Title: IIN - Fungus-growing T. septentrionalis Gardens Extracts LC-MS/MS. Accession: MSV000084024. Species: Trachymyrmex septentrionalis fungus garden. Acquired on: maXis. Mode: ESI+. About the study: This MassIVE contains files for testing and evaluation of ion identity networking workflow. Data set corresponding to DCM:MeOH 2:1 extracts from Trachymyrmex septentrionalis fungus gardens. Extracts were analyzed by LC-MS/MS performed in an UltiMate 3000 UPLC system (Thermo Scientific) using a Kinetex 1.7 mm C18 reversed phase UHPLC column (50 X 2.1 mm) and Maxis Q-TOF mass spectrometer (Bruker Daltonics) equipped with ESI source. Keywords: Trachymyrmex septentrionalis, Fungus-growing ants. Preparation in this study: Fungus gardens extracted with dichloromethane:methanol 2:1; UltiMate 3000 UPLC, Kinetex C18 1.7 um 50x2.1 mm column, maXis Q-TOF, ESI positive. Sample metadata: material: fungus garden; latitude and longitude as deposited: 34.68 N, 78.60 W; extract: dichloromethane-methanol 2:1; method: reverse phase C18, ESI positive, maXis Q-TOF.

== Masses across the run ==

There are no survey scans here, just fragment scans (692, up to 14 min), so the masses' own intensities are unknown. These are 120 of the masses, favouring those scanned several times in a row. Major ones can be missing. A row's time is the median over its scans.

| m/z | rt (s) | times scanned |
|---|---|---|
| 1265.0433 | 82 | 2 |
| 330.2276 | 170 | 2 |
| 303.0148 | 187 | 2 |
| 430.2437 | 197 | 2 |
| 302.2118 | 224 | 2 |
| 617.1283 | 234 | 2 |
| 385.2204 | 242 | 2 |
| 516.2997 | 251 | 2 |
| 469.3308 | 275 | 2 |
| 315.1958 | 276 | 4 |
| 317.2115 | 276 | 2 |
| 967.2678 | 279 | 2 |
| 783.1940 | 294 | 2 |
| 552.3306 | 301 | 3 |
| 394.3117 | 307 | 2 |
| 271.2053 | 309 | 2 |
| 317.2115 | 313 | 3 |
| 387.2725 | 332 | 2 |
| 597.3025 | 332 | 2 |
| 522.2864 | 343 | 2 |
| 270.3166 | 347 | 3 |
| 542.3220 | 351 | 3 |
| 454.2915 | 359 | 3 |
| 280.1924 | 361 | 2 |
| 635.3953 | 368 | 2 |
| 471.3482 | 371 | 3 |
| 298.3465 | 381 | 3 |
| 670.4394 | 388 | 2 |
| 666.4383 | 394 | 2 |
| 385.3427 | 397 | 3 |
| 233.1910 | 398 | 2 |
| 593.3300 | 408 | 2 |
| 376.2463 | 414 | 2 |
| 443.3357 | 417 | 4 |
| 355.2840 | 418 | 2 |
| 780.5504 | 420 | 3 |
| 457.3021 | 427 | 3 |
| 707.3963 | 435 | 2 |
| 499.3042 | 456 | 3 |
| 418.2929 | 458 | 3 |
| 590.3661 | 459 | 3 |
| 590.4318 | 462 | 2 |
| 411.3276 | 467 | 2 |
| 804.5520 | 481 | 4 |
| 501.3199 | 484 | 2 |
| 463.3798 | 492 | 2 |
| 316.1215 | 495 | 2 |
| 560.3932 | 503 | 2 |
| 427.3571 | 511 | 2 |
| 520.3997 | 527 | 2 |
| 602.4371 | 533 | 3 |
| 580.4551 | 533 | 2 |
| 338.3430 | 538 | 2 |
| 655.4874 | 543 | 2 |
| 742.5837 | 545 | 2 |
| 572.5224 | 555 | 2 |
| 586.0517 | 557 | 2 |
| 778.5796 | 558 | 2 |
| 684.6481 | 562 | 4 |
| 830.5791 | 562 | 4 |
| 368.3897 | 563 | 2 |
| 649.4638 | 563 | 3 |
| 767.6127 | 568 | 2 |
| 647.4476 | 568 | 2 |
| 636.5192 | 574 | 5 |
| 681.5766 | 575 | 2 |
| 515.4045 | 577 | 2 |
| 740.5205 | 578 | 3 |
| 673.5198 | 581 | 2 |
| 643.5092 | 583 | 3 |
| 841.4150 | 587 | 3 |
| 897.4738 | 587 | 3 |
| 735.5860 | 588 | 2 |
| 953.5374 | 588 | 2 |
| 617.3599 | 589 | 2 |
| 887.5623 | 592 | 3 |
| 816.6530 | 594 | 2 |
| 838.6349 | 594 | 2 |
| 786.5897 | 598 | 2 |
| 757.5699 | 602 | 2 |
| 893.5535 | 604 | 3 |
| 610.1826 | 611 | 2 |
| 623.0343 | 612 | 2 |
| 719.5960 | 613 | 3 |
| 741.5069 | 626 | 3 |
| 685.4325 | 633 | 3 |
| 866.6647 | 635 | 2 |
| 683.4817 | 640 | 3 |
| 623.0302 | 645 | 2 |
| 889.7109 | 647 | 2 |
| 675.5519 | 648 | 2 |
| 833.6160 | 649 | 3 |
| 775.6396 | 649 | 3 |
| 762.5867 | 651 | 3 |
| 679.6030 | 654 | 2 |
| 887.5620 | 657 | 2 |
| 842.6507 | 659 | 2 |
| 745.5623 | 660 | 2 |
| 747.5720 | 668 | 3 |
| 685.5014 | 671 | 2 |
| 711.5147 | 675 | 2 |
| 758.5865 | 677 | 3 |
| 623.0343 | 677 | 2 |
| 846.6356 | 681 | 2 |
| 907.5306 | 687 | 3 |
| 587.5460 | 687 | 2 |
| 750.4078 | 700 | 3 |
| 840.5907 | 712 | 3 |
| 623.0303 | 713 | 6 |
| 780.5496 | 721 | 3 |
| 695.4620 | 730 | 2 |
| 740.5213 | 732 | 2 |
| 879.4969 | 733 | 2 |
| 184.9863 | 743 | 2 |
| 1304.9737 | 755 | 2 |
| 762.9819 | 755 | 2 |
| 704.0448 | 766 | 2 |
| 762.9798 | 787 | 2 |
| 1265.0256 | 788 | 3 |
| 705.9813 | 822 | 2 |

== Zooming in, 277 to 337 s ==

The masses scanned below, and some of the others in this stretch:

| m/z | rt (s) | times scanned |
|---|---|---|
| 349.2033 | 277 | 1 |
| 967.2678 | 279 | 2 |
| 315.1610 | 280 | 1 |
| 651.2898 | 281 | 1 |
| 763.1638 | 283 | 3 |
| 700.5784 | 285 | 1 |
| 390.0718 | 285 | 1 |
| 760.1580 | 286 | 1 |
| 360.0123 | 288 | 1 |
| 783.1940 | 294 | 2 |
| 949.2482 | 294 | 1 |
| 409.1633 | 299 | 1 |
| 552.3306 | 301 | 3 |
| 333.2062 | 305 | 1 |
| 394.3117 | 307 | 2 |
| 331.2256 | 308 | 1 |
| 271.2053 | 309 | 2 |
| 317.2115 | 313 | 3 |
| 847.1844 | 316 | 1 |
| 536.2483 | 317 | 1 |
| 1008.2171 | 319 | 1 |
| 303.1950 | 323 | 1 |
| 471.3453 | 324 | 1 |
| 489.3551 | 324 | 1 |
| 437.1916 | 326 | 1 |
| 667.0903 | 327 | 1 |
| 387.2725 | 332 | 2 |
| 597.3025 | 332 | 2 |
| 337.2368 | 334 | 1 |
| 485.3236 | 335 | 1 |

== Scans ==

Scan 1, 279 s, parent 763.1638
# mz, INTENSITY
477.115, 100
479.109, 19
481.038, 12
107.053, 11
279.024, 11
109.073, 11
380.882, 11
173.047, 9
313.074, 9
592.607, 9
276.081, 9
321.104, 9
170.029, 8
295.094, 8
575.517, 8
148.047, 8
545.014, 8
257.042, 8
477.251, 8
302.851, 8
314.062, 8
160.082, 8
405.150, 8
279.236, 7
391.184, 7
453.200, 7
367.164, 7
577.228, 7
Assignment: Best ion formula, uncertain: C32H36NaO20+. This scan alone may not settle the call.
Fragment ions: 545.014: C21H14NaO16+ | 481.038: C21H14NaO12+ | 479.109: C29H19O7+ | 367.164: C24H24NaO2+ | 321.104: C9H21O12+ | 279.024: C14H8NaO5+

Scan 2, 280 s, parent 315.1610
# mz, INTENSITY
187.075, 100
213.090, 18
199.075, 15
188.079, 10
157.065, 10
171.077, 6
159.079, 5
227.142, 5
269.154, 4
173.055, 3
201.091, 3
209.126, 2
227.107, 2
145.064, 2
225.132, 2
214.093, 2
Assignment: [M+H]+ of C19H22O4; best candidate, uncertain: CC(=O)c1ccc2c(c1)C(=O)CC1C(C)(C(=O)O)CCCC21C.
Chance of each structure for C19H22O4 [M+H]+: CC(=O)c1ccc2c(c1)C(=O)CC1C(C)(C(=O)O)CCCC21C, p=59% | none of these, p=41%
Fragment ions: 227.142: C16H19O+ loss of C3H4O3 | 213.090: C14H13O2+ loss of C5H10O2 | 199.075: C13H11O2+ loss of C6H12O2 | 187.075: C12H11O2+ loss of C7H12O2 | 157.065: C11H9O+ loss of C8H14O3

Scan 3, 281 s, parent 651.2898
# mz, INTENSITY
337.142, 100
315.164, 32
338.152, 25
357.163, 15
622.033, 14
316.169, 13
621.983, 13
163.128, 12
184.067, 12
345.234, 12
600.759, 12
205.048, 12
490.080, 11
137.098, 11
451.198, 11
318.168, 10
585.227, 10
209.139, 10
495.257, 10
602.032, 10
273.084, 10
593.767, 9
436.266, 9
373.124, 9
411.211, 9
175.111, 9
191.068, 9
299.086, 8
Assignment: [2M+Na]+ of C19H22O4; best candidate, uncertain: CC(=O)c1ccc2c(c1)C(=O)CC1C(C)(C(=O)O)CCCC21C. Class: Prenol lipids. This ion alone may not settle the call.
Fragment ions: 495.257: C33H35O4+ loss of C5H9NaO4 | 373.124: C18H22NaO7+ | 209.139: C9H21O5+ | 191.068: C9H12NaO3+ | 175.111: C12H15O+

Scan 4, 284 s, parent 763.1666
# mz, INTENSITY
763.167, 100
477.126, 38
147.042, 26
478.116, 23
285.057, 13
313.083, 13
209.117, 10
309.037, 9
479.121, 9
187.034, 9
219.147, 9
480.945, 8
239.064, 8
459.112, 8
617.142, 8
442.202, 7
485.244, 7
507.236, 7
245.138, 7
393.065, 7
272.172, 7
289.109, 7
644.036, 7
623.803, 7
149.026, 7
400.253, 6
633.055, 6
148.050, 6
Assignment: Best ion formula, uncertain: C32H36NaO20+.
Fragment ions: 763.167: C32H36NaO20+ precursor | 617.142: C27H30NaO15+ loss of C5H6O5 | 477.126: C19H25O14+ | 289.109: C16H17O5+ | 285.057: C10H14NaO8+ | 245.138: C12H21O5+ | 209.117: C12H17O3+ | 147.042: C7H8NaO2+

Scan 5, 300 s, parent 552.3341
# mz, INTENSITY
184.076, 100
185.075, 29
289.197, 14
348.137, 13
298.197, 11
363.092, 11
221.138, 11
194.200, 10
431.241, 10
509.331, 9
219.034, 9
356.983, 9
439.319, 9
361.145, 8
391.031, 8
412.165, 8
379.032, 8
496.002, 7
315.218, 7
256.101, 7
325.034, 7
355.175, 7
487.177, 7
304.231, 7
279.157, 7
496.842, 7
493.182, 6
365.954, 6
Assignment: Best ion formula, uncertain: C26H51NO9P+. This scan alone may not settle the call.
Fragment ions: 439.319: C22H48O6P+ loss of C4H3NO3 | 431.241: C18H40O9P+ loss of C8H11N | 315.218: C17H31O5+ | 289.197: C22H25+ | 279.157: C16H23O4+ | 221.138: C10H21O5+ | 184.076: C12H10NO+

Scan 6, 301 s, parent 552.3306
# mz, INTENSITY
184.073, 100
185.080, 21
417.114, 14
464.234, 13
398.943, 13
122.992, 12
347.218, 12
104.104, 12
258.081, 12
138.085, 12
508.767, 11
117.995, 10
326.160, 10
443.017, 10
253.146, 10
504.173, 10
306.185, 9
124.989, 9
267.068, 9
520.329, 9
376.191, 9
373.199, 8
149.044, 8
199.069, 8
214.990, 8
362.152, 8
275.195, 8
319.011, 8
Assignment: Ion formula C26H51NO9P+; adduct and structure open. This scan alone may not settle the call.
Fragment ions: 373.199: C15H34O8P+ loss of C11H17NO | 306.185: C14H29NO4P+ | 185.080: C9H13O4+ | 184.073: C5H15NO4P+ | 149.044: C5H9O5+

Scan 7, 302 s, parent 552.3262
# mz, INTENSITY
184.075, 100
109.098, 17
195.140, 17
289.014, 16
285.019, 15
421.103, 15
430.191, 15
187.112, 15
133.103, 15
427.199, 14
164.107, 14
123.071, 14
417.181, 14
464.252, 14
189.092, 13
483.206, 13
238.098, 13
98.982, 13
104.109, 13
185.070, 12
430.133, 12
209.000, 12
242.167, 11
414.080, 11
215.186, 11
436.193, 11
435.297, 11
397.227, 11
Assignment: Best ion formula, uncertain: C26H51NO9P+. This scan alone may not settle the call.
Fragment ions: 209.000: C9H6O4P+ | 189.092: C12H13O2+ | 187.112: C13H15O+ | 164.107: C10H14NO+

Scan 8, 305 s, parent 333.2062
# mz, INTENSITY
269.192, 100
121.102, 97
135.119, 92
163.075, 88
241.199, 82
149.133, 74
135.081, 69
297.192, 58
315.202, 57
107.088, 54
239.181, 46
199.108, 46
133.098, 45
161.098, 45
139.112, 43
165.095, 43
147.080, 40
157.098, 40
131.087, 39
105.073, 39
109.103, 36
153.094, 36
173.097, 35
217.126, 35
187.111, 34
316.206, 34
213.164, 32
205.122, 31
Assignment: Likely formula C20H28O4 ([M+H]+, ion C20H29O4+).

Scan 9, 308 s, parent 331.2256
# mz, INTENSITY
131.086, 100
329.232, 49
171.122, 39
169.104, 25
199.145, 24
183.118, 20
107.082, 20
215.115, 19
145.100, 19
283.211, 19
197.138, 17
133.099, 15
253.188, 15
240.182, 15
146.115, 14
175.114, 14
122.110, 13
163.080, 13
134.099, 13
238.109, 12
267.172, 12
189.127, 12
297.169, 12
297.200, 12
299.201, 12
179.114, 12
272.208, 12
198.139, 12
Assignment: Best ion formula, uncertain: C21H31O3+. Some main peaks are unassigned, so the spectrum may be mixed.

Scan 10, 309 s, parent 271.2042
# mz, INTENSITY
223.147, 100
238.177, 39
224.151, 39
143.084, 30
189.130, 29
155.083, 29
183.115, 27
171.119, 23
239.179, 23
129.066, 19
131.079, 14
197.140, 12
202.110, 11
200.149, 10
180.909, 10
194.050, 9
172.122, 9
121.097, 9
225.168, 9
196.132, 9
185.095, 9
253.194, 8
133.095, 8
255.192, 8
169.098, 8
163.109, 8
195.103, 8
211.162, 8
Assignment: Best ion formula, uncertain: C19H27O+. This scan alone may not settle the call. Some main peaks are unassigned, so the spectrum may be mixed.

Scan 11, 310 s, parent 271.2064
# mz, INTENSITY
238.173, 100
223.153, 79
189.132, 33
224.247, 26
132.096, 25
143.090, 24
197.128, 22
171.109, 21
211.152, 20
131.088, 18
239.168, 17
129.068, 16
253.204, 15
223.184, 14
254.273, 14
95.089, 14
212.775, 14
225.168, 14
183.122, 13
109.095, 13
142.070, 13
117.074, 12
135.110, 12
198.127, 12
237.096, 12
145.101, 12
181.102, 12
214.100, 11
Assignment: Best ion formula, uncertain: C19H27O+. This scan alone may not settle the call. Some main peaks are unassigned, so the spectrum may be mixed.

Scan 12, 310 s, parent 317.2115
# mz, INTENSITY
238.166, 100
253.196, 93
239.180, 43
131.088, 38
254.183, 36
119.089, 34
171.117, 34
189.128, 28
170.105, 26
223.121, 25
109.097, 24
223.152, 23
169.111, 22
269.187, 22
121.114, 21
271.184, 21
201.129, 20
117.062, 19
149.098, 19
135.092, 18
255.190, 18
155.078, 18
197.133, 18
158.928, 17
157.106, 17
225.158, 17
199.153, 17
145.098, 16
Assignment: Ion formula C20H29O3+; adduct and structure open. Some main peaks are unassigned, so the spectrum may be mixed.

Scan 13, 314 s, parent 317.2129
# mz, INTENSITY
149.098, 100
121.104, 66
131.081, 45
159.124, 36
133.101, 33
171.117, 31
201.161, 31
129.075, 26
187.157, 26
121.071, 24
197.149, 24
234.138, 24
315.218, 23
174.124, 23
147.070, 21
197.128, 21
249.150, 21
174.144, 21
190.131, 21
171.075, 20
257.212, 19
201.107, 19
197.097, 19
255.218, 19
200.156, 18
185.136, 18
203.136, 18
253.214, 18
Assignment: Best ion formula, uncertain: C20H29O3+. This scan alone may not settle the call. Some main peaks are unassigned, so the spectrum may be mixed.

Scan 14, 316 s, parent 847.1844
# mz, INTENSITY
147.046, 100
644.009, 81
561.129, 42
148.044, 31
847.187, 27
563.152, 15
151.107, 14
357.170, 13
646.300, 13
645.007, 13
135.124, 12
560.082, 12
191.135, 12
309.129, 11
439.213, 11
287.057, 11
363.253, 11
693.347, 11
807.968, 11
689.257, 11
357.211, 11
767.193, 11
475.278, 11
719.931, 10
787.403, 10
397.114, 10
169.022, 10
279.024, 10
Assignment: Ion formula C43H36NaO17+; adduct and structure open. This scan alone may not settle the call.

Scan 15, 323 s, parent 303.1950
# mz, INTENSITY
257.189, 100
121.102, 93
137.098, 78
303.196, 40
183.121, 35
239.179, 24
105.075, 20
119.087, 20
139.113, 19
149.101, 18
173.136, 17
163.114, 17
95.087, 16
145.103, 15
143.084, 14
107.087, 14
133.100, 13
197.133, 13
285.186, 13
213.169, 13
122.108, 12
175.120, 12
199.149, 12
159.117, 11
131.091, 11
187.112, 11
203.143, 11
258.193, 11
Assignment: Ion formula C19H27O3+; adduct and structure open. This scan alone may not settle the call.
Fragment ions: 303.196: C19H27O3+ precursor | 285.186: C19H25O2+ loss of H2O | 257.189: C18H25O+ loss of CH2O2 | 239.179: C18H23+ loss of CH2O2 + H2O | 203.143: C14H19O+ loss of C5H8O2 | 199.149: C15H19+ loss of C4H8O3 | 197.133: C15H17+ loss of C4H10O3 | 187.112: C13H15O+ loss of C6H12O2 | 159.117: C12H15+ loss of C7H12O3 | 133.100: C10H13+ loss of C9H14O3 | 121.102: C9H13+ loss of C10H14O3 | 119.087: C9H11+ loss of C10H16O3 | 95.087: C7H11+

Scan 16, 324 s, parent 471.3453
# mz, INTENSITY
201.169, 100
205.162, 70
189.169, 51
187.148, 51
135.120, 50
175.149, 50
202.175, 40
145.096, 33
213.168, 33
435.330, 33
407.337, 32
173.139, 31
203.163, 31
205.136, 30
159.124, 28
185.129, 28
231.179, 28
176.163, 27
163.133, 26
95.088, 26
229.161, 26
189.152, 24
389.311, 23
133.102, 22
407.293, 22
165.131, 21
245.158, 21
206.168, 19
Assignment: Ion formula C30H47O4+; adduct and structure open. Some main peaks are unassigned, so the spectrum may be mixed.

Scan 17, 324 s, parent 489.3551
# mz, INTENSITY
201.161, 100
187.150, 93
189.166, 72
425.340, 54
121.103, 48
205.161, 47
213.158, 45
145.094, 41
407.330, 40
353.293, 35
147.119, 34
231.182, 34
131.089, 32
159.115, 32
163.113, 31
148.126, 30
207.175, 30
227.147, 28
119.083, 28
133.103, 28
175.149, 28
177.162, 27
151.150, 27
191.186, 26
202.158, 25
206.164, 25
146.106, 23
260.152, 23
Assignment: Ion formula C30H49O5+; adduct and structure open. Some main peaks are unassigned, so the spectrum may be mixed.

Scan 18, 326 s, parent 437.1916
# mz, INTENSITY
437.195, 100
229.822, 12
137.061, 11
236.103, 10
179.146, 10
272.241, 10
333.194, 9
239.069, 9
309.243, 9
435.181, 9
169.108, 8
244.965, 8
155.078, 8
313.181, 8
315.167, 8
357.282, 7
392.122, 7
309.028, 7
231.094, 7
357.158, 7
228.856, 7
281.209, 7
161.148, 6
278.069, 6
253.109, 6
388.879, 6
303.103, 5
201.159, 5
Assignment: Best ion formula, uncertain: C24H30NaO6+. This ion alone may not settle the call.

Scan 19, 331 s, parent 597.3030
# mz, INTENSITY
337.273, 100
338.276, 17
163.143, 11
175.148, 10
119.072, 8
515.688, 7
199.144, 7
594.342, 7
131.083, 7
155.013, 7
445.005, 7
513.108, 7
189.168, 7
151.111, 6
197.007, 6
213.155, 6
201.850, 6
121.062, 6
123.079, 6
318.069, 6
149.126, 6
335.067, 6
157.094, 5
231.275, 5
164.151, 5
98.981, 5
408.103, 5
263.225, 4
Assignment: Tentatively the lipid LPI 18:2 (C27H49O12P, [M+H]+).
Fragment ions: 337.273: C21H37O3+ | 197.007: C8H5O6+ | 175.148: C13H19+ | 151.111: C10H15O+

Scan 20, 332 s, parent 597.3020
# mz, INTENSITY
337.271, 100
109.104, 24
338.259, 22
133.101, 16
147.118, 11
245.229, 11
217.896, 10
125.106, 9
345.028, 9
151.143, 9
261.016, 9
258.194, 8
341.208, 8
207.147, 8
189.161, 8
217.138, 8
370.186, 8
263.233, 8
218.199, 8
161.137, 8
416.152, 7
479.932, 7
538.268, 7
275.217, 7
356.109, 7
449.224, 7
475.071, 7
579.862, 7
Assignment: Tentatively the lipid LPI 18:2 (C27H49O12P, [M+H]+).
Fragment ions: 341.208: C15H34O6P+ | 337.271: C21H37O3+ | 147.118: C11H15+ | 133.101: C10H13+

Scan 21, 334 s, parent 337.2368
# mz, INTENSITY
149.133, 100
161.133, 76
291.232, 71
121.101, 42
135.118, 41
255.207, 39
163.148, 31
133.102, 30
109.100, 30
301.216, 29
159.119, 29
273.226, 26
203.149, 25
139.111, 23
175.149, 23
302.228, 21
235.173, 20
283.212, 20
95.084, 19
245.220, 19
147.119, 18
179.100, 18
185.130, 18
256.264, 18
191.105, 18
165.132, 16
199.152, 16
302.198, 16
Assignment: Likely formula C20H32O4 ([M+H]+, ion C20H33O4+).
Chance of each structure for C20H32O4 [M+H]+: Dihydroagathic acid, C=C1CCC2C(C)(C(=O)O)CCCC2(C)C1CCC(C)CC(=O)O, p=21% | none of these, p=79%
Fragment ions: 301.216: C20H29O2+ loss of 2 H2O | 291.232: C19H31O2+ loss of CH2O2 | 191.105: C12H15O2+ loss of C8H18O2 | 175.149: C13H19+ loss of C7H14O4 | 163.148: C12H19+ loss of C8H14O4 | 161.133: C12H17+ loss of C8H16O4 | 149.133: C11H17+ loss of C9H16O4 | 139.111: C9H15O+ loss of C11H18O3 | 135.118: C10H15+ | 133.102: C10H13+ | 121.101: C9H13+ | 109.100: C8H13+

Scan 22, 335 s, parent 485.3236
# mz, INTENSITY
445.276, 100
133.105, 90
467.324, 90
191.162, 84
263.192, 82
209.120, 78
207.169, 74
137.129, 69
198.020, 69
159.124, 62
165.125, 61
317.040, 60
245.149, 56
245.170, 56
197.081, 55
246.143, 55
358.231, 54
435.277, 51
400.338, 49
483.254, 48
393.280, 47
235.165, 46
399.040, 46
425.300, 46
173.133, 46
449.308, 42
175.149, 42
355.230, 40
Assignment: Neutral losses: C2H4O2 to 425.300. Small ions: 173.133 C13H17+.

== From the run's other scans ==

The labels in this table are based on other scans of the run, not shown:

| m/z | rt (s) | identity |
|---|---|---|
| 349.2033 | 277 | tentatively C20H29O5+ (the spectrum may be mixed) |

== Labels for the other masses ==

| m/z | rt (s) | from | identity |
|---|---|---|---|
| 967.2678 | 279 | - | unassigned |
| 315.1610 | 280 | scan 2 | tentatively CC(=O)c1ccc2c(c1)C(=O)CC1C(C)(C(=O)O)CCCC21C, C19H22O4 [M+H]+ |
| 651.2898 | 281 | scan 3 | tentatively CC(=O)c1ccc2c(c1)C(=O)CC1C(C)(C(=O)O)CCCC21C, C19H22O4 [2M+Na]+ |
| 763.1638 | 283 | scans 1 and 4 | tentatively C32H36NaO20+ |
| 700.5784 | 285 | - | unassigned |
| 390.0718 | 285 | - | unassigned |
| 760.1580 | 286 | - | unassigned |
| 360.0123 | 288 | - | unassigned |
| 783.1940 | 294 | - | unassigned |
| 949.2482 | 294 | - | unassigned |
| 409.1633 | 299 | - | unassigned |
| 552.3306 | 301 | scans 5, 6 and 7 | tentatively C26H51NO9P+ |
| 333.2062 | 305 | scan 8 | probably C20H28O4 [M+H]+ |
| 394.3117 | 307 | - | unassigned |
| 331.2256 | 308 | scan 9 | tentatively C21H31O3+ (the spectrum may be mixed) |
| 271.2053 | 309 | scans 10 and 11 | tentatively C19H27O+ (the spectrum may be mixed) |
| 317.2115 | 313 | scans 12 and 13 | probably C20H29O3+ (the spectrum may be mixed) |
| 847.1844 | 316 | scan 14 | probably C43H36NaO17+ |
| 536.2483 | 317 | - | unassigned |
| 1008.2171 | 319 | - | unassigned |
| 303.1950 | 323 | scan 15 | probably C19H27O3+ |
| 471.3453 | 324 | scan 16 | probably C30H47O4+ (the spectrum may be mixed) |
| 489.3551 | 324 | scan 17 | probably C30H49O5+ (the spectrum may be mixed) |
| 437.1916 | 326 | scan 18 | tentatively C24H30NaO6+ |
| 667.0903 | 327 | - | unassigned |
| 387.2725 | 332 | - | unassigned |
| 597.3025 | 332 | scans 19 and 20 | tentatively LPI 18:2, C27H49O12P [M+H]+ |
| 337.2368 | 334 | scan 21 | probably C20H32O4 [M+H]+ |
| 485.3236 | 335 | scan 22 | unassigned |